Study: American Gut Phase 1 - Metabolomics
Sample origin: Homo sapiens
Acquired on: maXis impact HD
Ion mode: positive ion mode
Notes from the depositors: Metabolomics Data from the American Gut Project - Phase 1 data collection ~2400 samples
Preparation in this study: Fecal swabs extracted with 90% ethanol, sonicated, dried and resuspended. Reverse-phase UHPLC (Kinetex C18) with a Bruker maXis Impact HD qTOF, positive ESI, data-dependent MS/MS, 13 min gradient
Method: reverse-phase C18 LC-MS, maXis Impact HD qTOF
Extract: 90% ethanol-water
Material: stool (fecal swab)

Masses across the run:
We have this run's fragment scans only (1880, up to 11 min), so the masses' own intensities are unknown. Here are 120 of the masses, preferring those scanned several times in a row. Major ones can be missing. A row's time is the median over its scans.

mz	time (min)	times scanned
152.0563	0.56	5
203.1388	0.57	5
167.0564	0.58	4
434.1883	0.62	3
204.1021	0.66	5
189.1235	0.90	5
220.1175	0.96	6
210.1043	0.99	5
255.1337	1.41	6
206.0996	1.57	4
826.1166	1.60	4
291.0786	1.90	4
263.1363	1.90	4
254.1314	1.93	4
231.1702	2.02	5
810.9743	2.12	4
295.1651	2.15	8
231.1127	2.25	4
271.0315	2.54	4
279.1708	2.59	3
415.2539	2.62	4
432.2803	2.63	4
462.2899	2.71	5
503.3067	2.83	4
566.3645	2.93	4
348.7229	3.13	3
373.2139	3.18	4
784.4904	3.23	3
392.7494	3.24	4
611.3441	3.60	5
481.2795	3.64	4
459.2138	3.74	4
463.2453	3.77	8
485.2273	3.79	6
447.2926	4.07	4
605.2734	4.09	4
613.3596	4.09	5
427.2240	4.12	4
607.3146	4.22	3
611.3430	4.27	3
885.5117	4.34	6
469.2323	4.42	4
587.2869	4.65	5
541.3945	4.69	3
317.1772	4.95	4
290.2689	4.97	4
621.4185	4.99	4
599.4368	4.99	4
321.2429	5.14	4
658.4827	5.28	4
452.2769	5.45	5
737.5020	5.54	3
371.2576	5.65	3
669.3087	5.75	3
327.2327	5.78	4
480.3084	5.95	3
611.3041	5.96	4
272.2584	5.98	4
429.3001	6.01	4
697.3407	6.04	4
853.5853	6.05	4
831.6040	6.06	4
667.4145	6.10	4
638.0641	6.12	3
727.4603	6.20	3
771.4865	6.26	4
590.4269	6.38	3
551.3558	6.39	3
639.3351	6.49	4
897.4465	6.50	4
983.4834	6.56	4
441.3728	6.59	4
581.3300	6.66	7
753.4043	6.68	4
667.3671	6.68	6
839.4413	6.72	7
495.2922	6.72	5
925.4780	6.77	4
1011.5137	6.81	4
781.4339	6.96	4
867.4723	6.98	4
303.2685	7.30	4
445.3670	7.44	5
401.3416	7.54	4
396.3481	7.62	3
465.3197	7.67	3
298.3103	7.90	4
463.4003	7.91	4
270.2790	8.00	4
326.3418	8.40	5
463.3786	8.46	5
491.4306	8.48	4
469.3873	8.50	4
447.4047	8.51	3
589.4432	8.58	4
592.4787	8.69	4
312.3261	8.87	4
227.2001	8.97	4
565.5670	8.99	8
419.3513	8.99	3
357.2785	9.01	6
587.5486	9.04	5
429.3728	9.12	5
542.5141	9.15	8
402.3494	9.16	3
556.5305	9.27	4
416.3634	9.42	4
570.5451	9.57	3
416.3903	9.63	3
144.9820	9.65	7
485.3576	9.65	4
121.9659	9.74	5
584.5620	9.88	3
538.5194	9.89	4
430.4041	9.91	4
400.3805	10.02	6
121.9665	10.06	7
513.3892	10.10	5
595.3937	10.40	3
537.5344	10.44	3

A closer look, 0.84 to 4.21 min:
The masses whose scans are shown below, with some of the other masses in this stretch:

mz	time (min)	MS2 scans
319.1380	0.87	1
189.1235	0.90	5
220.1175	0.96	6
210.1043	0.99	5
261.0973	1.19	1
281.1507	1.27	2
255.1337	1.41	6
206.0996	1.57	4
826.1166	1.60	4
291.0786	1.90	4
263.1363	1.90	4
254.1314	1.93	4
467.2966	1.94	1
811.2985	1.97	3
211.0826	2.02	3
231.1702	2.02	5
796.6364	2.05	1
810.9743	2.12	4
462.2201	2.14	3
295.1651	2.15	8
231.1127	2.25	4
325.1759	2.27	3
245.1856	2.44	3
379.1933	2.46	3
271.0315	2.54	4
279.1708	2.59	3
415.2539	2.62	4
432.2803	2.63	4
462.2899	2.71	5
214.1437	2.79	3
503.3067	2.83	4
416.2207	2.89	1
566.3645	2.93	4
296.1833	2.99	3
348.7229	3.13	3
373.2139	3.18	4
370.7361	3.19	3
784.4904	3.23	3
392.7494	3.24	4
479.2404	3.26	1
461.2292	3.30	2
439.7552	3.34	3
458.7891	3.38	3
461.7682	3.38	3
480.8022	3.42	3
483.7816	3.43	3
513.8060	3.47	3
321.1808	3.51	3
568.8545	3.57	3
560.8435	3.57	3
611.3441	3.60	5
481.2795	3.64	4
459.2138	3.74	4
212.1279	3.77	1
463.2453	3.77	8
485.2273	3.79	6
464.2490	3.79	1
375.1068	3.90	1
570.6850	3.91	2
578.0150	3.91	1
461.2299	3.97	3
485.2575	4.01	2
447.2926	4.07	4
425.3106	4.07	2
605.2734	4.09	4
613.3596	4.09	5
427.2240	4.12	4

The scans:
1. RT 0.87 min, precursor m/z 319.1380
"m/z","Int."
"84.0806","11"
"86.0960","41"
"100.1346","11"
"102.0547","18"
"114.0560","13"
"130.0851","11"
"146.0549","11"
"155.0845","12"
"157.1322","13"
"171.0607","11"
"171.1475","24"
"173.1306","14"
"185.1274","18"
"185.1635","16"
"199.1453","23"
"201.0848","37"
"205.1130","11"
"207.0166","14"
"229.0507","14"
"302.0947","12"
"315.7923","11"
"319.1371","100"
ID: By mass alone: 102.0547 C4H8NO2+, 86.0960 C5H12N+, 84.0806 C5H10N+. Formula: undetermined. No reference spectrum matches.

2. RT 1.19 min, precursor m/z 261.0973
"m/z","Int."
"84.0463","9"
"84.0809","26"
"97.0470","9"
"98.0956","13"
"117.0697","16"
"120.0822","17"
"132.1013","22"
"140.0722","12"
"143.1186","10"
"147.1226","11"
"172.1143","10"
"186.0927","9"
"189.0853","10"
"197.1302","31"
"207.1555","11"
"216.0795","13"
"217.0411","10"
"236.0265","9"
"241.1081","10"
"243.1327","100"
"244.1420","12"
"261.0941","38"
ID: By mass alone: 98.0956 C6H12N+, 84.0809 C5H10N+. Formula: undetermined. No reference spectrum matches.

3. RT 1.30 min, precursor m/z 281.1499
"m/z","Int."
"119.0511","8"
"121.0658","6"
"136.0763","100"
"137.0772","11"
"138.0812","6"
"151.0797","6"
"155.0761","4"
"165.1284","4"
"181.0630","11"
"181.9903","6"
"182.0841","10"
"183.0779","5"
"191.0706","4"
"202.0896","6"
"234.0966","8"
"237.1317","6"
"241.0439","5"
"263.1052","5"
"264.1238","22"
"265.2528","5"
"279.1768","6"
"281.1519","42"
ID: Ion C14H21N2O4+, likely [M+H]+ of C14H20N2O4; structure open. Confidence 0.98. Likely class: Carboxylic acids and derivatives.
Annotated peaks:
  281.1519 precursor
  264.1238 C14H18NO4+ loss of NH3
  191.0706 C11H11O3+ loss of C3H10N2O
  165.1284 C11H17O+ loss of C3H4N2O3
  136.0763 C8H10NO+ loss of C6H11NO3
  121.0658 C8H9O+ loss of C6H12N2O3

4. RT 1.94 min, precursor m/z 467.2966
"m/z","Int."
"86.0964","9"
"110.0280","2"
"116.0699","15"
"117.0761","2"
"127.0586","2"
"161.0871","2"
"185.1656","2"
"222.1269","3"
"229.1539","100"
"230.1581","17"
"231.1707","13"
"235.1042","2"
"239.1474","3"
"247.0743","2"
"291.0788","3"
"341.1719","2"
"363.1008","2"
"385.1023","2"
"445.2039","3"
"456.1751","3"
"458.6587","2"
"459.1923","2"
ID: By mass alone: 116.0699 C5H10NO2+, 86.0964 C5H12N+. Formula: undetermined. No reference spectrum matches.

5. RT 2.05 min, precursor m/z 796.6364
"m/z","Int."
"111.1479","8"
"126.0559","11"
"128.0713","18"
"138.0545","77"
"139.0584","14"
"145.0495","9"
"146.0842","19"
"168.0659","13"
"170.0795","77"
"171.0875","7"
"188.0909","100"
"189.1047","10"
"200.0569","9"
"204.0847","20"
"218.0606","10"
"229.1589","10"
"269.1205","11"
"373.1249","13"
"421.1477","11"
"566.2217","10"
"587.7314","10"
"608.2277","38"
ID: By mass alone: 168.0659 C8H10NO3+, 128.0713 C6H10NO2+, 126.0559 C6H8NO2+. Formula: undetermined. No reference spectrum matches.

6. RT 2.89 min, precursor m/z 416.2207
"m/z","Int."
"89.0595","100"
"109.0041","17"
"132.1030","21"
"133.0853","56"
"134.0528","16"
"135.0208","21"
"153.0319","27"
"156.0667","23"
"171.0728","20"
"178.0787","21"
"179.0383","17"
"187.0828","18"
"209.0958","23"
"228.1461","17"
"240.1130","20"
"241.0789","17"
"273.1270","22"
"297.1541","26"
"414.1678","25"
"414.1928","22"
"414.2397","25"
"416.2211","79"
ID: By mass alone: 89.0595 C4H9O2+. Formula: undetermined. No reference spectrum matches.

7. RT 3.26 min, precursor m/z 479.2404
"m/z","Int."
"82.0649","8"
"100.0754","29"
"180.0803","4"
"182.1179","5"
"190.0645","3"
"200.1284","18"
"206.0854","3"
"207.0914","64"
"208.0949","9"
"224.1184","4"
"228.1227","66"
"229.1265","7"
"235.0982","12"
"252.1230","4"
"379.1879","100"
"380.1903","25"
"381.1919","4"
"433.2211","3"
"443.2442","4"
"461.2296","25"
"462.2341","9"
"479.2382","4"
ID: Ion C25H31N6O4+, likely [M+H]+ of C25H30N6O4; structure open. Confidence 0.94.
Annotated peaks:
  461.2296 C25H29N6O3+ loss of H2O
  379.1879 C20H23N6O2+ loss of C5H8O2
  235.0982 C14H11N4+
  228.1227 C11H18NO4+
  224.1184 C14H14N3+
  207.0914 C14H11N2+
  200.1284 C10H18NO3+
  182.1179 C10H16NO2+
  100.0754 C5H10NO+
  82.0649 C5H8N+

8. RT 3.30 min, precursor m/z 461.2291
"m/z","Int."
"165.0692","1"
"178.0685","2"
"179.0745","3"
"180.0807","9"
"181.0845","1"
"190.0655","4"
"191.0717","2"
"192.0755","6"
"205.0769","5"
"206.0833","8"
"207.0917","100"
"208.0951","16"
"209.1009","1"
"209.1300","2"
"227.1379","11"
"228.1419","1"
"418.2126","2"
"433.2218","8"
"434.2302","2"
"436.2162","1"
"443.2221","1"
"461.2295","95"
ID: Elutes with scan 7, and together they fit one molecule, C25H30N6O4, as [M+H]+ there and [M+H-H2O]+ here. The ion is then C25H29N6O3+.
Annotated peaks:
  461.2295 precursor
  207.0917 C14H11N2+
  205.0769 C14H9N2+
  190.0655 C14H8N+
  180.0807 C13H10N+
  165.0692 C13H9+

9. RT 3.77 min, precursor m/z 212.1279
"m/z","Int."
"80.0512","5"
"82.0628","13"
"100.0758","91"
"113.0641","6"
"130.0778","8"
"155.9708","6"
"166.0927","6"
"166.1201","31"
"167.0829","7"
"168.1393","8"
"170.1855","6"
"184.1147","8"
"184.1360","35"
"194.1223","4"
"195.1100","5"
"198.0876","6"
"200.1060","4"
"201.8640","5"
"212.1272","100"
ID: Tentative composition C11H18NO3+. This spectrum alone may not be enough to confirm it. Confidence 0.84.
Annotated peaks:
  212.1272 precursor
  168.1393 C10H18NO+ loss of CO2
  100.0758 C5H10NO+ loss of C6H8O2

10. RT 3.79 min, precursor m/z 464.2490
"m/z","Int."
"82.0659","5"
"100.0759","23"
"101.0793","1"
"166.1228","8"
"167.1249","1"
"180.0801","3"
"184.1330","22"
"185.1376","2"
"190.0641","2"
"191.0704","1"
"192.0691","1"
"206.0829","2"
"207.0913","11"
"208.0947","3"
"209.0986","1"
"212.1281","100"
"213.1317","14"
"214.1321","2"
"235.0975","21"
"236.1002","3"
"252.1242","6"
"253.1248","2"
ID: Tentative composition C25H31N6O3+. The selected precursor is its M+1 isotope peak. Confidence 0.87.

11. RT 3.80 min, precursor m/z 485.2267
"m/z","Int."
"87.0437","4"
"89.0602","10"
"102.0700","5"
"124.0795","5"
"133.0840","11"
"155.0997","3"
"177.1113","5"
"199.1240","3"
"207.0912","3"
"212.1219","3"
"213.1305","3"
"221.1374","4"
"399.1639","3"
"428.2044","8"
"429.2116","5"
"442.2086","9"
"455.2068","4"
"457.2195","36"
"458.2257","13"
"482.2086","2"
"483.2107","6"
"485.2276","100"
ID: Tentative composition C25H30N6NaO3+. This scan alone may not settle the call.

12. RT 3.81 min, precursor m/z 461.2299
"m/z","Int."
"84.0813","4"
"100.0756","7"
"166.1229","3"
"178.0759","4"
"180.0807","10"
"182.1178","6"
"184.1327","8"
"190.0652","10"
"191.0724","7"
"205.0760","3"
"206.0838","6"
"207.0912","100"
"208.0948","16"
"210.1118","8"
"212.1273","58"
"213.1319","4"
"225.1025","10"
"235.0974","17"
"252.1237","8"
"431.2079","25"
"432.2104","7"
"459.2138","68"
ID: Ion C25H29N6O3+, likely [M+H]+ of C25H28N6O3; structure open. Confidence 0.91.
Annotated peaks:
  252.1237 C14H14N5+
  235.0974 C14H11N4+
  225.1025 C14H13N2O+
  212.1273 C11H18NO3+
  210.1118 C11H16NO3+
  207.0912 C14H11N2+
  190.0652 C14H8N+
  184.1327 C10H18NO2+
  182.1178 C10H16NO2+
  180.0807 C13H10N+
  100.0756 C5H10NO+

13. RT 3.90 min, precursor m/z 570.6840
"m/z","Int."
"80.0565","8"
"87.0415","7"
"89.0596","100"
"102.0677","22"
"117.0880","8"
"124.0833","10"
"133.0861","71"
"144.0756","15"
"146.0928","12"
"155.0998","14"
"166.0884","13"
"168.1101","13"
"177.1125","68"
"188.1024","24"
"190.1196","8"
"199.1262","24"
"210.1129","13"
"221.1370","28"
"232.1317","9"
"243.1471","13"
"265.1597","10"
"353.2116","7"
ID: By mass alone: 133.0861 C6H13O3+, 89.0596 C4H9O2+. Formula: undetermined. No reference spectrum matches.

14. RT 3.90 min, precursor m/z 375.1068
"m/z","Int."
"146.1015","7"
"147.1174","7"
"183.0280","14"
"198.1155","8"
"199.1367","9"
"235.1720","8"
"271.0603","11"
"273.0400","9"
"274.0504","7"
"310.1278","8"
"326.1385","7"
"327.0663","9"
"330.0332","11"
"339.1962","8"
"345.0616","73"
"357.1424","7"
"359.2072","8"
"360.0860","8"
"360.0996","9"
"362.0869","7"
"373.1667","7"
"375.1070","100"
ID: Tentative composition C19H19O8+. Confidence 0.87.
Annotated peaks:
  375.1070 precursor
  360.0860 C18H16O8+•
  345.0616 C17H13O8+ loss of C2H6
  273.0400 C14H9O6+ loss of C5H10O2
  271.0603 C15H11O5+ loss of C4H8O3
  183.0280 C8H7O5+ loss of C11H12O3
  147.1174 C11H15+
Possible structures for C19H18O8 [M+H]+ (probability):
  Ternatin, COc1cc(-c2oc3c(OC)c(OC)cc(O)c3c(=O)c2OC)ccc1O, p=0.10
  2-(3,5-dihydroxyphenyl)-5,6,7,8-tetramethoxychromen-4-one, COc1c(OC)c(OC)c2c(=O)cc(-c3cc(O)cc(O)c3)oc2c1OC, p=0.05
  8-Methoxycirsilineol, COc1cc(-c2cc(=O)c3c(O)c(OC)c(OC)c(OC)c3o2)ccc1O, p=0.04
  none of these, p=0.81

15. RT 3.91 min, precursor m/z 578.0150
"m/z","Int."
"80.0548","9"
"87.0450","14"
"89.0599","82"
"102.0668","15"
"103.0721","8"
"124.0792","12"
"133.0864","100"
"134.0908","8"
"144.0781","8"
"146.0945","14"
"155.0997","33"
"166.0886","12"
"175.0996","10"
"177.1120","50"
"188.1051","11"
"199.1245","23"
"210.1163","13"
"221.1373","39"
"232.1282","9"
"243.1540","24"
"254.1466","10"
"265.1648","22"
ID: By mass alone: 133.0864 C6H13O3+, 89.0599 C4H9O2+, 87.0450 C4H7O2+. Formula: undetermined. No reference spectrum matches.

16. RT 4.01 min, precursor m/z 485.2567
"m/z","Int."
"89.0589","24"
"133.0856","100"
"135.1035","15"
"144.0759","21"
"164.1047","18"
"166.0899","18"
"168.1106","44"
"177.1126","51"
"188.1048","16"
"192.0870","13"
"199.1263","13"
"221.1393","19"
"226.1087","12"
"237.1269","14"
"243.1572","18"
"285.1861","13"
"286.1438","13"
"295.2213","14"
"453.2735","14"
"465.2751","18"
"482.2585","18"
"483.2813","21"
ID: By mass alone: 144.0759 C5H10N3O2+, 89.0589 C4H9O2+. Formula: undetermined. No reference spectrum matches.

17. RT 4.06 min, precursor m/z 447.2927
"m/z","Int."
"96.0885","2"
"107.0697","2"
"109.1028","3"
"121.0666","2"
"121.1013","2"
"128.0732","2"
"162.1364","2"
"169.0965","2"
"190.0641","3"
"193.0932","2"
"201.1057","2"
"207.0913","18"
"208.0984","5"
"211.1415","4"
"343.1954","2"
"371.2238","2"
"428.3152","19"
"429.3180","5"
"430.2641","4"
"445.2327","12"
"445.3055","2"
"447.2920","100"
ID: Tentative composition C21H44NaO8+. This ion alone may not settle the call.

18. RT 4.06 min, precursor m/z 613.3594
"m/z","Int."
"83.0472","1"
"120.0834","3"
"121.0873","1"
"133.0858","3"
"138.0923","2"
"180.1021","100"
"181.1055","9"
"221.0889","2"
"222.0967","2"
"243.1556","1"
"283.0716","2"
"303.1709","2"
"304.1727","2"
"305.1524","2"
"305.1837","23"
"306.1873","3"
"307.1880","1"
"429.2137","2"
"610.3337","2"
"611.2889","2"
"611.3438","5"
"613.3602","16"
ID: Tentative composition C33H49N4O7+. Confidence 0.70.
Annotated peaks:
  613.3602 precursor
  180.1021 C10H14NO2+

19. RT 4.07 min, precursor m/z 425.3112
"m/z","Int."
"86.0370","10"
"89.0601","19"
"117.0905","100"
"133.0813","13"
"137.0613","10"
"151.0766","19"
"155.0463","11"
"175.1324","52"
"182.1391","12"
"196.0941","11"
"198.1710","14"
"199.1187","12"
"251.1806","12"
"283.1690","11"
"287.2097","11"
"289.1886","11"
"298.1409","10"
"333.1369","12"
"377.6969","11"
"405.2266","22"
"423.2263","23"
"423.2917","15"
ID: Tentatively PPG (7), CC(O)COC(C)COC(C)COC(C)COC(C)COC(C)COC(C)CO (C21H44O8, [M+H]+).

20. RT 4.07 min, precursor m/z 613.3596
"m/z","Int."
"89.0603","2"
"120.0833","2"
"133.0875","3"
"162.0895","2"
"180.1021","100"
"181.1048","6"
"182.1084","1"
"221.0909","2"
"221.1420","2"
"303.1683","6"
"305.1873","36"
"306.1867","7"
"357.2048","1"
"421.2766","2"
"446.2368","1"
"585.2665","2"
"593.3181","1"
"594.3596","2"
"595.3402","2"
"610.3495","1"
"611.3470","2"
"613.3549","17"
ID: Tentative composition C33H49N4O7+. Confidence 0.70.
Annotated peaks:
  613.3549 precursor
  306.1867 C21H24NO+
  305.1873 C17H25N2O3+
  180.1021 C10H14NO2+

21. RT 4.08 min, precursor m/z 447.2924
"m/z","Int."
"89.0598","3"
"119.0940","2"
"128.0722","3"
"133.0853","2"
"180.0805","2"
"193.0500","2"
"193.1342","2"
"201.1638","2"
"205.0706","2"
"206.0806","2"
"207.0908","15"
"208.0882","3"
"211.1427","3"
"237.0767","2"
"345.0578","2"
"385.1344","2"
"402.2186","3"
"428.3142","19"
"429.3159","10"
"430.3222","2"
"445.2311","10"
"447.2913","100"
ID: Elutes with scan 19, and the two masses fit one molecule, C21H44O8, as [M+H]+ there and [M+Na]+ here. The ion is then C21H44NaO8+.

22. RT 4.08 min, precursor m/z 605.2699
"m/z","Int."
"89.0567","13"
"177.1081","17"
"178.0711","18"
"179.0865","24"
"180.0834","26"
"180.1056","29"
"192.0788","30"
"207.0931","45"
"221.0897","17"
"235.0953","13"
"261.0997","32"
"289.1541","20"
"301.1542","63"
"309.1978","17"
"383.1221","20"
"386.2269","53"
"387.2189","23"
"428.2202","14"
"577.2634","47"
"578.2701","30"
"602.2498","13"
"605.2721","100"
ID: Tentative composition C31H37N6O7+. Confidence 0.58.
Annotated peaks:
  605.2721 precursor
  309.1978 C20H25N2O+
  301.1542 C17H21N2O3+
  289.1541 C16H21N2O3+
  192.0788 C11H12O3+•
  179.0865 C14H11+
  178.0711 C6H12NO5+
Possible structures for C31H36N6O7 [M+H]+ (probability):
  CCCCC1=NC2(CCCC2)C(=O)N1Cc1ccc(-c2ccccc2-c2nnn(C3OC(C(=O)O)C(O)C(O)C3O)n2)cc1, p=0.18
  none of these, p=0.82

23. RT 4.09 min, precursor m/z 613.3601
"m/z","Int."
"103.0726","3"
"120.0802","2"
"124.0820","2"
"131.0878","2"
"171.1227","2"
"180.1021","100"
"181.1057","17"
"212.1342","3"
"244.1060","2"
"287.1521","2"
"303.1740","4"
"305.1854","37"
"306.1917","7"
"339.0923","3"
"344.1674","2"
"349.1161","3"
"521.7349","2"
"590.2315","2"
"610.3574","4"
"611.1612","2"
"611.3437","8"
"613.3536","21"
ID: Tentative composition C33H49N4O7+. Confidence 0.70.
Annotated peaks:
  613.3536 precursor
  305.1854 C17H25N2O3+
  303.1740 C22H23O+
  180.1021 C10H14NO2+

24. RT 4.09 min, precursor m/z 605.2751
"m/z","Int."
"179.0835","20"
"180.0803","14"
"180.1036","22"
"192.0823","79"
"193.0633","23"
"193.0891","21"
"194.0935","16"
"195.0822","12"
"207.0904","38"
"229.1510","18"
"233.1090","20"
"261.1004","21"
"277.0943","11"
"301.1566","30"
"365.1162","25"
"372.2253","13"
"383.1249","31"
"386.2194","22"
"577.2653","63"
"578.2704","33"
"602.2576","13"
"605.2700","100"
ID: Tentative composition C31H37N6O7+. This scan alone may not settle the call. Confidence 0.73.
Annotated peaks:
  605.2700 precursor
  365.1162 C25H17O3+
  301.1566 C20H19N3+•
  207.0904 C14H11N2+
  193.0891 C14H11N+•
  193.0633 C12H7N3+•
  180.0803 C13H10N+
Possible structures for C31H36N6O7 [M+H]+ (probability):
  CCCCC1=NC2(CCCC2)C(=O)N1Cc1ccc(-c2ccccc2-c2nnn(C3OC(C(=O)O)C(O)C(O)C3O)n2)cc1, p=0.24
  none of these, p=0.76

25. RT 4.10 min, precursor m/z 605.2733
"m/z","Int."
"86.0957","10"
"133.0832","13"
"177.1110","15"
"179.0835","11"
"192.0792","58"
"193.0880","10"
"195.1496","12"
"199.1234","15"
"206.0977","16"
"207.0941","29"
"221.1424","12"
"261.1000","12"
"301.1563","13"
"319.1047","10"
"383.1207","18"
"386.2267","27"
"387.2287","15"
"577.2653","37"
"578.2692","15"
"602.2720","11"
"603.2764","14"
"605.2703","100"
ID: Ion C31H37N6O7+, likely [M+H]+ of C31H36N6O7; structure open. Confidence 0.75.
Annotated peaks:
  605.2703 precursor
  383.1207 C18H17N5O5+•
  319.1047 C14H15N4O5+
  301.1563 C17H21N2O3+
  199.1234 C13H15N2+
  195.1496 C11H19N2O+
  193.0880 C14H11N+•
  192.0792 C11H12O3+•
  86.0957 C5H12N+
Possible structures for C31H36N6O7 [M+H]+ (probability):
  CCCCC1=NC2(CCCC2)C(=O)N1Cc1ccc(-c2ccccc2-c2nnn(C3OC(C(=O)O)C(O)C(O)C3O)n2)cc1, p=0.38
  O=C(O)C1OC(n2nnc(-c3ccccc3-c3ccc(CN4C(=O)C5(CCCC5)N=C4CCCCO)cc3)n2)C(O)CC1O (in silico), p=0.03
  none of these, p=0.59

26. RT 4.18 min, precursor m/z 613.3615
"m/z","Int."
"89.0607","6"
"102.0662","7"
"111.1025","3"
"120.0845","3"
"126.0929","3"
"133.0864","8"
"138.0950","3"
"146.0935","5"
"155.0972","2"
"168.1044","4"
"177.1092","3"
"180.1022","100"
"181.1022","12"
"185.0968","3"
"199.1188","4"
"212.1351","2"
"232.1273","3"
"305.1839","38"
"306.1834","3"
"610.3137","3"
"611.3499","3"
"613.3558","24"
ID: Tentative composition C33H49N4O7+. Confidence 0.70.
Annotated peaks:
  613.3558 precursor
  181.1022 C14H13+
  180.1022 C10H14NO2+
  102.0662 C3H8N3O+

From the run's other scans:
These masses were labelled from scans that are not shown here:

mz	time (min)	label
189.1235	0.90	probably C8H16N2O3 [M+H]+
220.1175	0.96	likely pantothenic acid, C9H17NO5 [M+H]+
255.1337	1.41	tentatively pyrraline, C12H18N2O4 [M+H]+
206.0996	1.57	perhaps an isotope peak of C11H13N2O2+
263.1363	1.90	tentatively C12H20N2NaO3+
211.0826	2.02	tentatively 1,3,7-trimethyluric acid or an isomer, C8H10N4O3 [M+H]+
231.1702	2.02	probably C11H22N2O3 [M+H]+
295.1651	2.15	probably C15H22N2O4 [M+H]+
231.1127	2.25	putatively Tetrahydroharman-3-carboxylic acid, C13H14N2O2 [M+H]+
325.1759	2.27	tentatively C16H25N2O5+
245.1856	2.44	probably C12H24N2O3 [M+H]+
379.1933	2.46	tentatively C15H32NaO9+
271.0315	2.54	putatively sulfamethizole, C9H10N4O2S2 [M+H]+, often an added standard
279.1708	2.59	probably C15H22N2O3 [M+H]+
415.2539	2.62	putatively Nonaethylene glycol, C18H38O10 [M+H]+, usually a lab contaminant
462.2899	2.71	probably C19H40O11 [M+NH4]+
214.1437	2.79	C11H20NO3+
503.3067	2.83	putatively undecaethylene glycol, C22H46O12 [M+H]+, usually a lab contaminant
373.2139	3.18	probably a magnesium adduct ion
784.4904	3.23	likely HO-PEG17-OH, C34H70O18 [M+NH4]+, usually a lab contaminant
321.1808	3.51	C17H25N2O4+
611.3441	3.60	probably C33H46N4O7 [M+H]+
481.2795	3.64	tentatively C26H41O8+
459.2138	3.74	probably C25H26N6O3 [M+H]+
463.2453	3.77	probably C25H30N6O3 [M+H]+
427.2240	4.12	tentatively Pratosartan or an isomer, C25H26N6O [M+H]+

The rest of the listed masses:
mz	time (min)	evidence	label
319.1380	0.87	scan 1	unassigned
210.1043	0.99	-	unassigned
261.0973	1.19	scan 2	unassigned
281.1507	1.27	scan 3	probably C14H20N2O4 [M+H]+
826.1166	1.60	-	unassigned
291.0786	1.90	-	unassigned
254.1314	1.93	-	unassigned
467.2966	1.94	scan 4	unassigned
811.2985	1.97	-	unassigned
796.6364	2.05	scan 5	unassigned
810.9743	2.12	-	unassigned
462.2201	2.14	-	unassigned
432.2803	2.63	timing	probably [M+NH4]+ of the molecule that gives 415.2539 (putatively Nonaethylene glycol), usually a lab contaminant
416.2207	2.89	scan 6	unassigned
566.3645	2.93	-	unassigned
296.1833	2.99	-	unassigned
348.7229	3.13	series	probably an ethoxylated polymer, one of a series with steps of C2H4O
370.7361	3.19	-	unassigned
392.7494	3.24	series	probably an ethoxylated polymer, one of a series with steps of C2H4O
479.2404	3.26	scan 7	probably C25H30N6O4 [M+H]+
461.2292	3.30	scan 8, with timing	probably [M+H-H2O]+ of the molecule that gives 479.2404 (C25H30N6O4)
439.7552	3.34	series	probably an ethoxylated polymer, one of a series with steps of C2H4O
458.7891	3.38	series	probably an ethoxylated polymer, one of a series with steps of C2H4O
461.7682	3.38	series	probably an ethoxylated polymer, one of a series with steps of C2H4O
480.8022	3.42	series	probably an ethoxylated polymer, one of a series with steps of C2H4O
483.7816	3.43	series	probably an ethoxylated polymer, one of a series with steps of C2H4O
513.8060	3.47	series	probably an ethoxylated polymer, one of a series with steps of C2H4O
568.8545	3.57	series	probably an ethoxylated polymer, one of a series with steps of C2H4O
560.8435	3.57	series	probably an ethoxylated polymer, one of a series with steps of C2H4O
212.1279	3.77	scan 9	tentatively C11H18NO3+
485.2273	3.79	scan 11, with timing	probably [M+Na]+ of the molecule that gives 463.2453 (C25H30N6O3)
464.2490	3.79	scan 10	perhaps an isotope peak of C25H31N6O3+
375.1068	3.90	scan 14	tentatively C19H19O8+
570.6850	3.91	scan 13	unassigned
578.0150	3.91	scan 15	unassigned
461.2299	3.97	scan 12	probably C25H28N6O3 [M+H]+
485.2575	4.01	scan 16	unassigned
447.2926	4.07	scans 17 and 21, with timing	probably [M+Na]+ of the molecule that gives 425.3106 (tentatively PPG (7)), usually a lab contaminant
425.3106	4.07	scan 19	tentatively PPG (7), C21H44O8 [M+H]+, usually a lab contaminant
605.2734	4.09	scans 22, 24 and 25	probably C31H36N6O7 [M+H]+
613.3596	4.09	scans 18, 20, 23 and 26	tentatively C33H49N4O7+

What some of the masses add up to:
- At 2.62 min, 2 masses probably come from one molecule, putatively Nonaethylene glycol (C18H38O10), usually a lab contaminant: 415.2539 [M+H]+ and 432.2803 [M+NH4]+.
- At 3.26 min, 2 masses probably come from one molecule, C25H30N6O4: 479.2404 [M+H]+ and 461.2292 [M+H-H2O]+.
- At 3.77 min, 2 masses probably come from one molecule, C25H30N6O3: 463.2453 [M+H]+ and 485.2273 [M+Na]+.
- At 4.07 min, 2 masses probably come from one molecule, tentatively PPG (7) (C21H44O8), usually a lab contaminant: 425.3106 [M+H]+ and 447.2926 [M+Na]+.